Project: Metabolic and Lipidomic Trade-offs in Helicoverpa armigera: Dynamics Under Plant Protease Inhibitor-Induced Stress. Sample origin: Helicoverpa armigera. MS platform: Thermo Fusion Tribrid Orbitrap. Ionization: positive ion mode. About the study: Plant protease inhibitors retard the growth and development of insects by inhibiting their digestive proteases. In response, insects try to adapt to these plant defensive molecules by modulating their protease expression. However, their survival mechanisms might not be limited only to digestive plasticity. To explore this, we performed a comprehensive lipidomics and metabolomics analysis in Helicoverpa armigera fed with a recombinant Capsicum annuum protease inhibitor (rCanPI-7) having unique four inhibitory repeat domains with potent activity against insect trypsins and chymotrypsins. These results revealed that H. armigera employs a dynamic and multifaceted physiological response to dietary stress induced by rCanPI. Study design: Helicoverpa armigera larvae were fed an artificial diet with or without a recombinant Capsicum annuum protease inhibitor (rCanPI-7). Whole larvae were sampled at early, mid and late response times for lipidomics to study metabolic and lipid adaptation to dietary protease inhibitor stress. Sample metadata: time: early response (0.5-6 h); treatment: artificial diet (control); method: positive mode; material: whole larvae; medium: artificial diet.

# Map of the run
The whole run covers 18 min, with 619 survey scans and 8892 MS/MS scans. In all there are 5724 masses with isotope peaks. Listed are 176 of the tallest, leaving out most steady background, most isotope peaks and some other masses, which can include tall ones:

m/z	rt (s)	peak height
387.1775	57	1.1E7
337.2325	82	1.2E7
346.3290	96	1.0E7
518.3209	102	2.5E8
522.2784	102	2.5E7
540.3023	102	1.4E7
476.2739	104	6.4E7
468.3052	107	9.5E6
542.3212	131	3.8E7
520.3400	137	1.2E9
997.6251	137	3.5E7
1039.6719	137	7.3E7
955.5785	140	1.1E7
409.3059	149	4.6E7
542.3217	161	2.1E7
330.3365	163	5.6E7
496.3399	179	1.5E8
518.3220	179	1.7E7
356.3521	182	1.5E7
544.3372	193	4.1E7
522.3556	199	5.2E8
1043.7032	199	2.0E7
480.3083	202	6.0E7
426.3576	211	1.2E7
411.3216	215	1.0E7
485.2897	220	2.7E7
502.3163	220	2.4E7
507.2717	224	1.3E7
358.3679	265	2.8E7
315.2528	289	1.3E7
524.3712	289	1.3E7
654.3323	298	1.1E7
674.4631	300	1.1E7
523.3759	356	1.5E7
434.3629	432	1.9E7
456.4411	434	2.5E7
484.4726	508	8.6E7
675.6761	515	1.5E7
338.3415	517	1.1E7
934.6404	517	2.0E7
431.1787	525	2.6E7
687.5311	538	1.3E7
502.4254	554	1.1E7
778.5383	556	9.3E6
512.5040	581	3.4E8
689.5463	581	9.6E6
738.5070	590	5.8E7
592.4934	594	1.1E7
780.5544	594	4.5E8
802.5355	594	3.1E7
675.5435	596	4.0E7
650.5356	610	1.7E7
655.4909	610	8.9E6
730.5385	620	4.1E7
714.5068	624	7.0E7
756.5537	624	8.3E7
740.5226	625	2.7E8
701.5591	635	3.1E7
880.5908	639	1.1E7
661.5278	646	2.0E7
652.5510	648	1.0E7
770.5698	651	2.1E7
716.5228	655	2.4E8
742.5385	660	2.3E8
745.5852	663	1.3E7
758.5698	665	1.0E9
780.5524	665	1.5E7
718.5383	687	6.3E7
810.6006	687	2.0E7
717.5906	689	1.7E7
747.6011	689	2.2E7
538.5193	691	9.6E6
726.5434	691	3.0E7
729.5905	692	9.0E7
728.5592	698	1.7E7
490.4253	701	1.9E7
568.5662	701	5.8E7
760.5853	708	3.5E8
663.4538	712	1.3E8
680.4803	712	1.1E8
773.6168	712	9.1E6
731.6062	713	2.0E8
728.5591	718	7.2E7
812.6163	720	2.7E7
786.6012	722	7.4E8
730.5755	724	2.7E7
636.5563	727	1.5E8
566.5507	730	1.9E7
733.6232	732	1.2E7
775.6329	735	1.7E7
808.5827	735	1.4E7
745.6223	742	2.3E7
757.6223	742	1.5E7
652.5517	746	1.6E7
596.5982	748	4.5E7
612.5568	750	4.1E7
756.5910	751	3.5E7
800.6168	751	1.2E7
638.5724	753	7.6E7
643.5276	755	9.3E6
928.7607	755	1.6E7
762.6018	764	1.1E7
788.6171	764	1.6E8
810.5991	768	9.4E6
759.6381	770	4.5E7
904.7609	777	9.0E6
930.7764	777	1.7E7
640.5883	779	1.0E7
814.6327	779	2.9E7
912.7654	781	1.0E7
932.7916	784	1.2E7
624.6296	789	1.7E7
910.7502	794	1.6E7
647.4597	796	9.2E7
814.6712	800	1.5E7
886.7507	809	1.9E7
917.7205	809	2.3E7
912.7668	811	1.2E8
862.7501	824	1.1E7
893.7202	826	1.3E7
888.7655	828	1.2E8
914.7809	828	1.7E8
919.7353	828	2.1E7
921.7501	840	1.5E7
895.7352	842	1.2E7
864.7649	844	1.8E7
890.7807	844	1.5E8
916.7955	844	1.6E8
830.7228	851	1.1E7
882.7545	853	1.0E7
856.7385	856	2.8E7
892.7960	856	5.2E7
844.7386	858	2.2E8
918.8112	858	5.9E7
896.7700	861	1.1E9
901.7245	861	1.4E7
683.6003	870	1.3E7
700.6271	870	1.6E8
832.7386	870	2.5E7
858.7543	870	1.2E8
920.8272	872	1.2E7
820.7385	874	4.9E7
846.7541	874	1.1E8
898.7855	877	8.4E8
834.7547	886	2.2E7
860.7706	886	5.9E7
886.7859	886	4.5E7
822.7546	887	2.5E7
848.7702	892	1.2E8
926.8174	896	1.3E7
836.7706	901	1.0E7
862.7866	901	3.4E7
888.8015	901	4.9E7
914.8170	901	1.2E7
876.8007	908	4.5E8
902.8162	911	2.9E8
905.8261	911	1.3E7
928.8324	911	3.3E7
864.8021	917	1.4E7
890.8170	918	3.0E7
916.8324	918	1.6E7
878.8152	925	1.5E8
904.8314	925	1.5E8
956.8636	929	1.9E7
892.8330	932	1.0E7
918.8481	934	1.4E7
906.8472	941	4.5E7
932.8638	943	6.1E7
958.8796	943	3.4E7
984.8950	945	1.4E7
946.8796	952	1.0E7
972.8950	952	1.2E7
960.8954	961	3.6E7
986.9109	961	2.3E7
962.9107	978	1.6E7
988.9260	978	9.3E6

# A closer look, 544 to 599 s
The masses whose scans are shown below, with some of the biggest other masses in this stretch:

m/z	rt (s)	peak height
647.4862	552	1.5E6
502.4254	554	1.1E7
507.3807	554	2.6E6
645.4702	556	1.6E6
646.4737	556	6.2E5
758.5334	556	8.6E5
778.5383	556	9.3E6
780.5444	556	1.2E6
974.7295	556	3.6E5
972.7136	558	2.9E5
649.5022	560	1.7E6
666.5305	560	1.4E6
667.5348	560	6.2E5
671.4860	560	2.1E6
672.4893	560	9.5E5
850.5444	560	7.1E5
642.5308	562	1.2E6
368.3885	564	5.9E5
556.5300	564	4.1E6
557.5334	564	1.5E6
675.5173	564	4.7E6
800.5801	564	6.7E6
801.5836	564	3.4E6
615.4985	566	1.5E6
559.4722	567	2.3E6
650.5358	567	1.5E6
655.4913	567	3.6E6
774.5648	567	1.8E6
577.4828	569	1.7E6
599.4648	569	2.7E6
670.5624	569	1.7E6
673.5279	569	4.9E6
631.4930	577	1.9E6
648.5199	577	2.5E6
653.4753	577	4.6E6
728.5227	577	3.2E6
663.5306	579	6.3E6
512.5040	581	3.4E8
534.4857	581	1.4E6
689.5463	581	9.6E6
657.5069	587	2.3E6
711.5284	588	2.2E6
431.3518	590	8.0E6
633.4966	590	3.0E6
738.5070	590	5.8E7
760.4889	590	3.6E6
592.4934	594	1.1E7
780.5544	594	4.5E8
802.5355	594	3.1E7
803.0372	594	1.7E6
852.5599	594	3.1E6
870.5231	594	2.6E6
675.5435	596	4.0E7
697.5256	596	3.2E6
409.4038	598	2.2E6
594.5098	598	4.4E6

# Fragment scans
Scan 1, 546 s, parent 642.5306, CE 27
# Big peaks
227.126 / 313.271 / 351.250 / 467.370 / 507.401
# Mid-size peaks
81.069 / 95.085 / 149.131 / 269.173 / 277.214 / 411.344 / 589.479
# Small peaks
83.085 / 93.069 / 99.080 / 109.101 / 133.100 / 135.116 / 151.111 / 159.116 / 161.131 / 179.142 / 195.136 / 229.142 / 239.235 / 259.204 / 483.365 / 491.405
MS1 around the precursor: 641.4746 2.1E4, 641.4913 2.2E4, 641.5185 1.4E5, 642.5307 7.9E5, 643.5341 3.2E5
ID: The ion is C37H72NO7+. Estimated probability 0.97. Likely class: Glycerolipids.
Assigned peaks: 589.479: C37H65O5+ (loss of 2 H2O + NH3); 483.365: C28H51O6+; 467.370: C28H51O5+; 411.344: C25H47O4+; 351.250: C21H35O4+; 313.271: C19H37O3+; 277.214: C18H29O2+; 269.173: C15H25O4+; 259.204: C18H27O+; 239.235: C16H31O+; 229.142: C12H21O4+; 227.126: C12H19O4+; 195.136: C12H19O2+; 179.142: C12H19O+; 161.131: C12H17+; 159.116: C12H15+; 151.111: C10H15O+; 149.131: C11H17+; 135.116: C10H15+; 133.100: C10H13+; 109.101: C8H13+; 99.080: C6H11O+; 95.085: C7H11+; 93.069: C7H9+; 83.085: C6H11+; 81.069: C6H9+

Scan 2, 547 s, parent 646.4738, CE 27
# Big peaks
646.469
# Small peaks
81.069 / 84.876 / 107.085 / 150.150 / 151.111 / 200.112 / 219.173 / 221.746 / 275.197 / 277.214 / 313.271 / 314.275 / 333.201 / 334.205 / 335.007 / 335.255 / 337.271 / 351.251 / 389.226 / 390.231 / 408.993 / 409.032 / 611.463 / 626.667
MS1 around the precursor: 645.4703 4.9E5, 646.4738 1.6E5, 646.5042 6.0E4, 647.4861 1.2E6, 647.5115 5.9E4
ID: Small ions: 151.111 C10H15O+, 107.085 C8H11+, 81.069 C6H9+.

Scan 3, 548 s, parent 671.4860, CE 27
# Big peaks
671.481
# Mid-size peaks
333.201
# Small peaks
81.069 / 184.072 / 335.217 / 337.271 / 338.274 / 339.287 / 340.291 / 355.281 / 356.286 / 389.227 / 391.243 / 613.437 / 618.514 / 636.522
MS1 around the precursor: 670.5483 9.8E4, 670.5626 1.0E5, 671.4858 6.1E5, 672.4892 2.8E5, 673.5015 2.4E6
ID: Best ion formula, uncertain: C39H68NaO7+.
Assigned peaks: 671.481: precursor; 391.243: C21H36NaO5+; 389.227: C21H34NaO5+; 355.281: C21H39O4+; 339.287: C21H39O3+; 337.271: C21H37O3+; 335.217: C18H32NaO4+; 333.201: C18H30NaO4+; 81.069: C6H9+

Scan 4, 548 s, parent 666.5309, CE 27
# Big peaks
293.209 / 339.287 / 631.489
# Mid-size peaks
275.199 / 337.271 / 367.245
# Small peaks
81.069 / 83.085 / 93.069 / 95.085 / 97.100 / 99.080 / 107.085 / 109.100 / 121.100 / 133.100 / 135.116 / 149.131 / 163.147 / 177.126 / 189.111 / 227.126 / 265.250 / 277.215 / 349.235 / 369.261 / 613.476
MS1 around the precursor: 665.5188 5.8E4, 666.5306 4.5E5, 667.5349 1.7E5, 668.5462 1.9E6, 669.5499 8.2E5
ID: Appears at about the same time as scan 3, and the two masses fit one molecule, C39H68O7, as [M+Na]+ there and [M+NH4]+ here. That would make the ion C39H72NO7+.
Assigned peaks: 631.489: C39H67O6+ (loss of H2O + NH3); 367.245: C21H35O5+; 349.235: C21H33O4+; 339.287: C21H39O3+; 337.271: C21H37O3+; 293.209: C18H29O3+; 277.215: C18H29O2+; 275.199: C18H27O2+; 265.250: C18H33O+; 227.126: C12H19O4+; 135.116: C10H15+; 121.100: C9H13+; 109.100: C8H13+; 107.085: C8H11+; 99.080: C6H11O+; 95.085: C7H11+; 81.069: C6H9+

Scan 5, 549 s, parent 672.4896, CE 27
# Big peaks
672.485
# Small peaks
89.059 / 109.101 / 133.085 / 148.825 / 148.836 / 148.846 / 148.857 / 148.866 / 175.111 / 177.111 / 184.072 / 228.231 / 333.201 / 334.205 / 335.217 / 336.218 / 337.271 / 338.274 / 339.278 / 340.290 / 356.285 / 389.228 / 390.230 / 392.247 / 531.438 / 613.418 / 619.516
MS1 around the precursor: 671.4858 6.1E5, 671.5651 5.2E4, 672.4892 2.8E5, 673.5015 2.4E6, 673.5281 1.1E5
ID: Best ion formula, uncertain: C33H70NO12+. This spectrum alone may not be enough to confirm it.

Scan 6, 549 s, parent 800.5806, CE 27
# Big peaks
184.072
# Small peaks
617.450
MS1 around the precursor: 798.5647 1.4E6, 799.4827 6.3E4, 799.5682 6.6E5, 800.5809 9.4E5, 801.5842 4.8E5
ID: Best ion formula, uncertain: C44H83NO9P+. Estimated probability 0.88. Likely class: Glycerophospholipids.
Assigned peaks: 184.072: C5H15NO4P+

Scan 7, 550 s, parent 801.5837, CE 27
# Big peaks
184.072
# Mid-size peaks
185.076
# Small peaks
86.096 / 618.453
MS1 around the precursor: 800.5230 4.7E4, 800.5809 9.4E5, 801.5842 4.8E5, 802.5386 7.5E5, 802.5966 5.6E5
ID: Likely the lipid PC 36:3;O (C44H82NO9P, [M+H]+). The selected precursor is its M+1 isotope peak. Estimated probability 0.81.

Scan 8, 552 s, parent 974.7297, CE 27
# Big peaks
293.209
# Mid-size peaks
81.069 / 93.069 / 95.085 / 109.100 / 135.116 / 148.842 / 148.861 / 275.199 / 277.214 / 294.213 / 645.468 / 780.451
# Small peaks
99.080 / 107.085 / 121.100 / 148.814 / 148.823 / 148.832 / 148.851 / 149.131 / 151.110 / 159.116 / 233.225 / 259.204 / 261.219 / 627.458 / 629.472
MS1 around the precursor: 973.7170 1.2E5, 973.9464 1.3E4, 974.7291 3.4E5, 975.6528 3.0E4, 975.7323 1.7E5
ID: Small ions: 159.116 C12H15+, 149.131 C11H17+, 135.116 C10H15+, 121.100 C9H13+, 109.100 C8H13+, 107.085 C8H11+, 99.080 C6H11O+, 95.085 C7H11+, 93.069 C7H9+, 81.069 C6H9+.

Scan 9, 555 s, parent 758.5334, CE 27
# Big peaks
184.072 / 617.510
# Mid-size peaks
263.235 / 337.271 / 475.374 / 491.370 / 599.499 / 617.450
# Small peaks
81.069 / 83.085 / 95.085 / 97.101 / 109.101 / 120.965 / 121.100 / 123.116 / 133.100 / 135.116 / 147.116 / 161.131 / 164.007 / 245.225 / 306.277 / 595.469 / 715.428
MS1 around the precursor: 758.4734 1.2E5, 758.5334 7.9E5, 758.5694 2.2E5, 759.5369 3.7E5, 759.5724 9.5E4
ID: The ion is C41H77NO9P+. Estimated probability 0.92. Likely class: Glycerophospholipids.
Assigned peaks: 617.510: C39H69O5+; 617.450: C34H66O7P+; 599.499: C39H67O4+; 491.370: C30H51O5+; 475.374: C30H51O4+; 337.271: C21H37O3+; 306.277: C20H36NO+; 263.235: C18H31O+; 245.225: C18H29+; 184.072: C5H15NO4P+; 123.116: C9H15+; 109.101: C8H13+; 97.101: C7H13+; 95.085: C7H11+; 81.069: C6H9+

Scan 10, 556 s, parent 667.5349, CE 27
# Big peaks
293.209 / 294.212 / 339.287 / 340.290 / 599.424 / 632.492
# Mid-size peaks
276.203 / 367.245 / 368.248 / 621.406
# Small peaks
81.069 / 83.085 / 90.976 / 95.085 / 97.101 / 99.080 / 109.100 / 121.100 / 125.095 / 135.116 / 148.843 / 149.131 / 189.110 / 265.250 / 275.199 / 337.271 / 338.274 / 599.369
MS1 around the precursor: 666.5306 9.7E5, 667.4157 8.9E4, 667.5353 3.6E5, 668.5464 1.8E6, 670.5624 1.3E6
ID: Best ion formula, uncertain: C39H72NO7+. The selected precursor is its M+1 isotope peak.

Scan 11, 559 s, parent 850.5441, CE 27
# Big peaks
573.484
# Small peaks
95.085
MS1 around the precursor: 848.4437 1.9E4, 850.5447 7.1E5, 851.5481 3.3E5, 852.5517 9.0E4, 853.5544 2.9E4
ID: Level 3: PI 34:3 | C43H77O13P | [M+NH4]+.
Assigned peaks: 573.484: C37H65O4+

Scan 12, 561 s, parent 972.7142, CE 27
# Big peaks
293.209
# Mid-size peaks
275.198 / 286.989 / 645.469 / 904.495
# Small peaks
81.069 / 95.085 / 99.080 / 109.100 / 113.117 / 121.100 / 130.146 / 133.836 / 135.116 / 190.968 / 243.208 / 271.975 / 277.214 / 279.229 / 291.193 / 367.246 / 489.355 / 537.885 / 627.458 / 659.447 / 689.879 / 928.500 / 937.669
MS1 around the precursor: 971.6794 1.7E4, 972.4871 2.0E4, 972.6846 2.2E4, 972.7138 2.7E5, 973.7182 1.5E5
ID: Small ions: 121.100 C9H13+, 95.085 C7H11+, 81.069 C6H9+.

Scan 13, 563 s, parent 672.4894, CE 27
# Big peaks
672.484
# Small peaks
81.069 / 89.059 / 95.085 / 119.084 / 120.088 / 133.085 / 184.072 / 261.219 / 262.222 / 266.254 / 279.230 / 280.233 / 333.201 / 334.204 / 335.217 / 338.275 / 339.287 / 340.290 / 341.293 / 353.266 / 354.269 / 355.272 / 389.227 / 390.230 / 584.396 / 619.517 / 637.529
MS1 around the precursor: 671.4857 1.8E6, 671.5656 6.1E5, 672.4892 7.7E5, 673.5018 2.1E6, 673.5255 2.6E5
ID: Best ion formula, uncertain: C33H70NO12+. This spectrum alone may not be enough to confirm it.

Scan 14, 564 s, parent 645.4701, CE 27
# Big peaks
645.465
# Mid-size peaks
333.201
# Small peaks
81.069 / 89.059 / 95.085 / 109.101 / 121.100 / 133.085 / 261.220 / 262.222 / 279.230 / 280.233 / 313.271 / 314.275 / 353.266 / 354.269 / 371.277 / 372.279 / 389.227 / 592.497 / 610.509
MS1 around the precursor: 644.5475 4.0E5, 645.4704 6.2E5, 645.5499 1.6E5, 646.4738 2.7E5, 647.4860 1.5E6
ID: Best ion formula, uncertain: C37H66NaO7+.
Assigned peaks: 645.465: precursor; 389.227: C21H34NaO5+; 371.277: C21H39O5+; 353.266: C21H37O4+; 333.201: C18H30NaO4+; 313.271: C19H37O3+; 279.230: C18H31O2+; 261.220: C18H29O+; 121.100: C9H13+; 109.101: C8H13+; 95.085: C7H11+; 81.069: C6H9+

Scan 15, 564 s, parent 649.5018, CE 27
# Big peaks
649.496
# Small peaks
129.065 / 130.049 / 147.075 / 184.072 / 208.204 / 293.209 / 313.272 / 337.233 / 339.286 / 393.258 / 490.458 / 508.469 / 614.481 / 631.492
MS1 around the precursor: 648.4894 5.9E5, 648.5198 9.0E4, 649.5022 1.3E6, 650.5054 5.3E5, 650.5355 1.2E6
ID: This mass peaks at the same time as that of scan 4, and together they fit one molecule, C39H68O7, as [M+NH4]+ there and [M+H]+ here. Going by this scan only: Small ions: 147.075 C5H11N2O3+, 130.049 C5H8NO3+, 129.065 C5H9N2O2+. Formula candidates: C34H69N2O9+ 0.21.

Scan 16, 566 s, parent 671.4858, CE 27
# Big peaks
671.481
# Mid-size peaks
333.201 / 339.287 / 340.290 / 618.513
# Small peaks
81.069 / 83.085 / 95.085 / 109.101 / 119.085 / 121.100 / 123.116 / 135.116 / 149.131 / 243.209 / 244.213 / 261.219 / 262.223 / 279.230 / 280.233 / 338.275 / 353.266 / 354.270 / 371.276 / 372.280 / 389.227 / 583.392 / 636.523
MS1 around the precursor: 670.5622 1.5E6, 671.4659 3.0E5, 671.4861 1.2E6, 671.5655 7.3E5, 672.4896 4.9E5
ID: This mass peaks at the same time as that of scan 4, and the two masses fit one molecule, C39H68O7, as [M+NH4]+ there and [M+Na]+ here. The ion is then C39H68NaO7+.
Assigned peaks: 671.481: precursor; 583.392: C34H56NaO6+ (loss of C5H12O); 389.227: C21H34NaO5+; 353.266: C21H37O4+; 339.287: C21H39O3+; 333.201: C18H30NaO4+; 279.230: C18H31O2+; 261.219: C18H29O+; 243.209: C18H27+; 149.131: C11H17+; 135.116: C10H15+; 123.116: C9H15+; 121.100: C9H13+; 119.085: C9H11+; 109.101: C8H13+; 95.085: C7H11+; 83.085: C6H11+; 81.069: C6H9+

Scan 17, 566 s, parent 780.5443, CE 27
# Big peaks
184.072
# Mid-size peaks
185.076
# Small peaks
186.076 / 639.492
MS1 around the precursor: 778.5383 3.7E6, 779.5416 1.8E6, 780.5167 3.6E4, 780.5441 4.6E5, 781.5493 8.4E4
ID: Likely the lipid PC 36:6 (C44H76NO8P, [M+H]+). The selected precursor is its M+2 isotope peak. Estimated probability 0.75.

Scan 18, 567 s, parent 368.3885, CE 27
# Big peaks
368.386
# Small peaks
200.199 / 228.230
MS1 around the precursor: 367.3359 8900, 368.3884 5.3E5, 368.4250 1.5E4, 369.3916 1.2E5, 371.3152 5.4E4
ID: C24H50NO+; most likely C24H49NO as [M+H]+. No structure assigned. Estimated probability 0.93.
Assigned peaks: 368.386: precursor; 228.230: C14H30NO+; 200.199: C12H26NO+

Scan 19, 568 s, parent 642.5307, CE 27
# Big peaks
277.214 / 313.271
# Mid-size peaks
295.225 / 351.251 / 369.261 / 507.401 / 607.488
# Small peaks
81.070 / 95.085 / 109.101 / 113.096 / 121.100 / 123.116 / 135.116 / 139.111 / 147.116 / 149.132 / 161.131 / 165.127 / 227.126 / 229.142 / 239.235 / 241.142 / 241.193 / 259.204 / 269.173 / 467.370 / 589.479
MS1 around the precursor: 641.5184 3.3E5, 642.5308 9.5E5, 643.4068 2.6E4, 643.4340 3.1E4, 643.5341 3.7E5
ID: The ion is C37H72NO7+. Estimated probability 0.97. Likely class: Glycerolipids.
Assigned peaks: 607.488: C37H67O6+ (loss of H2O + NH3); 589.479: C37H65O5+ (loss of 2 H2O + NH3); 467.370: C28H51O5+; 369.261: C21H37O5+; 351.251: C21H35O4+; 313.271: C19H37O3+; 295.225: C18H31O3+; 277.214: C18H29O2+; 269.173: C15H25O4+; 259.204: C18H27O+; 241.142: C13H21O4+; 239.235: C16H31O+; 229.142: C12H21O4+; 227.126: C12H19O4+; 165.127: C11H17O+; 161.131: C12H17+; 149.132: C11H17+; 147.116: C11H15+; 139.111: C9H15O+; 121.100: C9H13+; 113.096: C7H13O+; 109.101: C8H13+; 95.085: C7H11+; 81.070: C6H9+

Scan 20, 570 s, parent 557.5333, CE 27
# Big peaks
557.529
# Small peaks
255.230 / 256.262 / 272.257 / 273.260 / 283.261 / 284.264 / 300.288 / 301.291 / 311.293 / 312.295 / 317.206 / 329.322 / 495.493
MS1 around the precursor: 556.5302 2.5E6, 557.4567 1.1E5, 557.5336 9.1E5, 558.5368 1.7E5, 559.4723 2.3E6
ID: Best ion formula, uncertain: C34H70NO4+. The selected precursor is its M+1 isotope peak.

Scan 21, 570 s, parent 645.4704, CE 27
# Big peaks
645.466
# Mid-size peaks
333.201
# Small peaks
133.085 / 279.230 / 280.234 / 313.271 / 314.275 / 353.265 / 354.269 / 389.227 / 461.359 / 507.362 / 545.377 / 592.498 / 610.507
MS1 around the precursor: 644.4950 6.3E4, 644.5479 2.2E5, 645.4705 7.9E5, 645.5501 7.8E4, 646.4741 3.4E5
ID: Best ion formula, uncertain: C37H66NaO7+.
Assigned peaks: 645.466: precursor; 545.377: C31H54NaO6+; 507.362: C28H52NaO6+; 389.227: C21H34NaO5+; 333.201: C18H30NaO4+; 313.271: C19H37O3+; 279.230: C18H31O2+

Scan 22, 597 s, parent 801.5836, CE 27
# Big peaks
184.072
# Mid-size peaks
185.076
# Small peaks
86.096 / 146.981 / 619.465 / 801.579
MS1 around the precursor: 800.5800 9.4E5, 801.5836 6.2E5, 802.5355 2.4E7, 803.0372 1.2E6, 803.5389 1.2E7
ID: Best ion formula, uncertain: C44H83NO9P+. Estimated probability 0.87. Likely class: Glycerophospholipids. The selected precursor is its M+1 isotope peak.

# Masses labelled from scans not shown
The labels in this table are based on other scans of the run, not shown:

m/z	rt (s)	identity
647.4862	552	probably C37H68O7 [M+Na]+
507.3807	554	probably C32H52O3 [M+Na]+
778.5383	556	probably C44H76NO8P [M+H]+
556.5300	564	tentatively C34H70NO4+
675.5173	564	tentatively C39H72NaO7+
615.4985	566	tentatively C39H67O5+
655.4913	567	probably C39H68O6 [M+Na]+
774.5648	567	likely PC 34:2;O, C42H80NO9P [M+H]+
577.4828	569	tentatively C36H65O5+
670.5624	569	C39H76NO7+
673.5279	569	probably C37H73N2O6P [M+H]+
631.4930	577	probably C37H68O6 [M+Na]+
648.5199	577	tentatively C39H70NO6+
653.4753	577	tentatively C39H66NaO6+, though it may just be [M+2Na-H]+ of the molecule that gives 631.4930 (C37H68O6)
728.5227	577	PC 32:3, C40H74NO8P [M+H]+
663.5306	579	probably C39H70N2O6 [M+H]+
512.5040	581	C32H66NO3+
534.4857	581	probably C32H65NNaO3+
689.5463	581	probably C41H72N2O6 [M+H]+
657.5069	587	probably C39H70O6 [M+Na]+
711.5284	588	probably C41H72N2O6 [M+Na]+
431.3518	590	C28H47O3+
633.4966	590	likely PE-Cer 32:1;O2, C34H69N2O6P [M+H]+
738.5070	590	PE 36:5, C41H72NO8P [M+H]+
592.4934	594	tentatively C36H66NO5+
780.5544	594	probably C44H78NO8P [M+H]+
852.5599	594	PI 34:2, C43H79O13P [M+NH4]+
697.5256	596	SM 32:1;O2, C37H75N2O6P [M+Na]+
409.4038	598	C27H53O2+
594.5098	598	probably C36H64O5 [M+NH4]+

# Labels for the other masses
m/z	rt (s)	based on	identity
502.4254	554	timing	probably [M+NH4]+ of the molecule that gives 507.3807 (C32H52O3)
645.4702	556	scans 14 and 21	tentatively C37H66NaO7+
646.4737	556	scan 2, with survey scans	probably an isotope peak of 645.4702
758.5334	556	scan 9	C41H77NO9P+
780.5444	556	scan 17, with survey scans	probably an isotope peak of 778.5383
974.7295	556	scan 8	no label
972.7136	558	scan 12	no label
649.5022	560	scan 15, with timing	probably [M+H]+ of the molecule that gives 666.5305 (C39H68O7)
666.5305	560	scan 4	probably C39H68O7 [M+NH4]+
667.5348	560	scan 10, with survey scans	probably an isotope peak of 666.5305
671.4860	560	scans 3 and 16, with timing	probably [M+Na]+ of the molecule that gives 666.5305 (C39H68O7)
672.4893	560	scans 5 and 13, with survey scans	probably an isotope peak of 671.4860, and not the ion that its scan alone suggests
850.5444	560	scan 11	PI 34:3, C43H77O13P [M+NH4]+
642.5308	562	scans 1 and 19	C37H72NO7+
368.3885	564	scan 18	probably C24H49NO [M+H]+
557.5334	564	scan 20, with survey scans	probably an isotope peak of 556.5300
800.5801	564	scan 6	tentatively C44H83NO9P+
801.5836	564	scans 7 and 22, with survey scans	probably an isotope peak of 800.5801
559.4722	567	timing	probably [M+H-H2O]+ of the molecule that gives 577.4828 (tentatively C36H64O5)
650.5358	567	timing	probably [M+NH4]+ of the molecule that gives 655.4913 (C39H68O6)
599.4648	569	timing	probably [M+Na]+ of the molecule that gives 577.4828 (tentatively C36H64O5)
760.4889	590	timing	probably [M+Na]+ of the molecule that gives 738.5070 (PE 36:5)
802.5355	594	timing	probably [M+Na]+ of the molecule that gives 780.5544 (C44H78NO8P)
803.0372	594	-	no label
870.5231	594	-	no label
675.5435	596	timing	probably [M+H]+ of the molecule that gives 697.5256 (SM 32:1;O2)

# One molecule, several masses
- At 554 s, 2 masses probably come from one molecule, C32H52O3: 507.3807 [M+Na]+ and 502.4254 [M+NH4]+.
- At 560 s, 3 masses probably come from one molecule, C39H68O7: 666.5305 [M+NH4]+, 649.5022 [M+H]+ and 671.4860 [M+Na]+.
- At 567 s, 2 masses probably come from one molecule, C39H68O6: 655.4913 [M+Na]+ and 650.5358 [M+NH4]+.
- At 569 s, 3 masses probably come from one molecule, C36H64O5: 577.4828 [M+H]+, 599.4648 [M+Na]+ and 559.4722 [M+H-H2O]+.
- At 590 s, 2 masses probably come from one molecule, PE 36:5 (C41H72NO8P): 738.5070 [M+H]+ and 760.4889 [M+Na]+.
- At 594 s, 2 masses probably come from one molecule, C44H78NO8P: 780.5544 [M+H]+ and 802.5355 [M+Na]+.
- At 596 s, 2 masses probably come from one molecule, SM 32:1;O2 (C37H75N2O6P): 697.5256 [M+Na]+ and 675.5435 [M+H]+.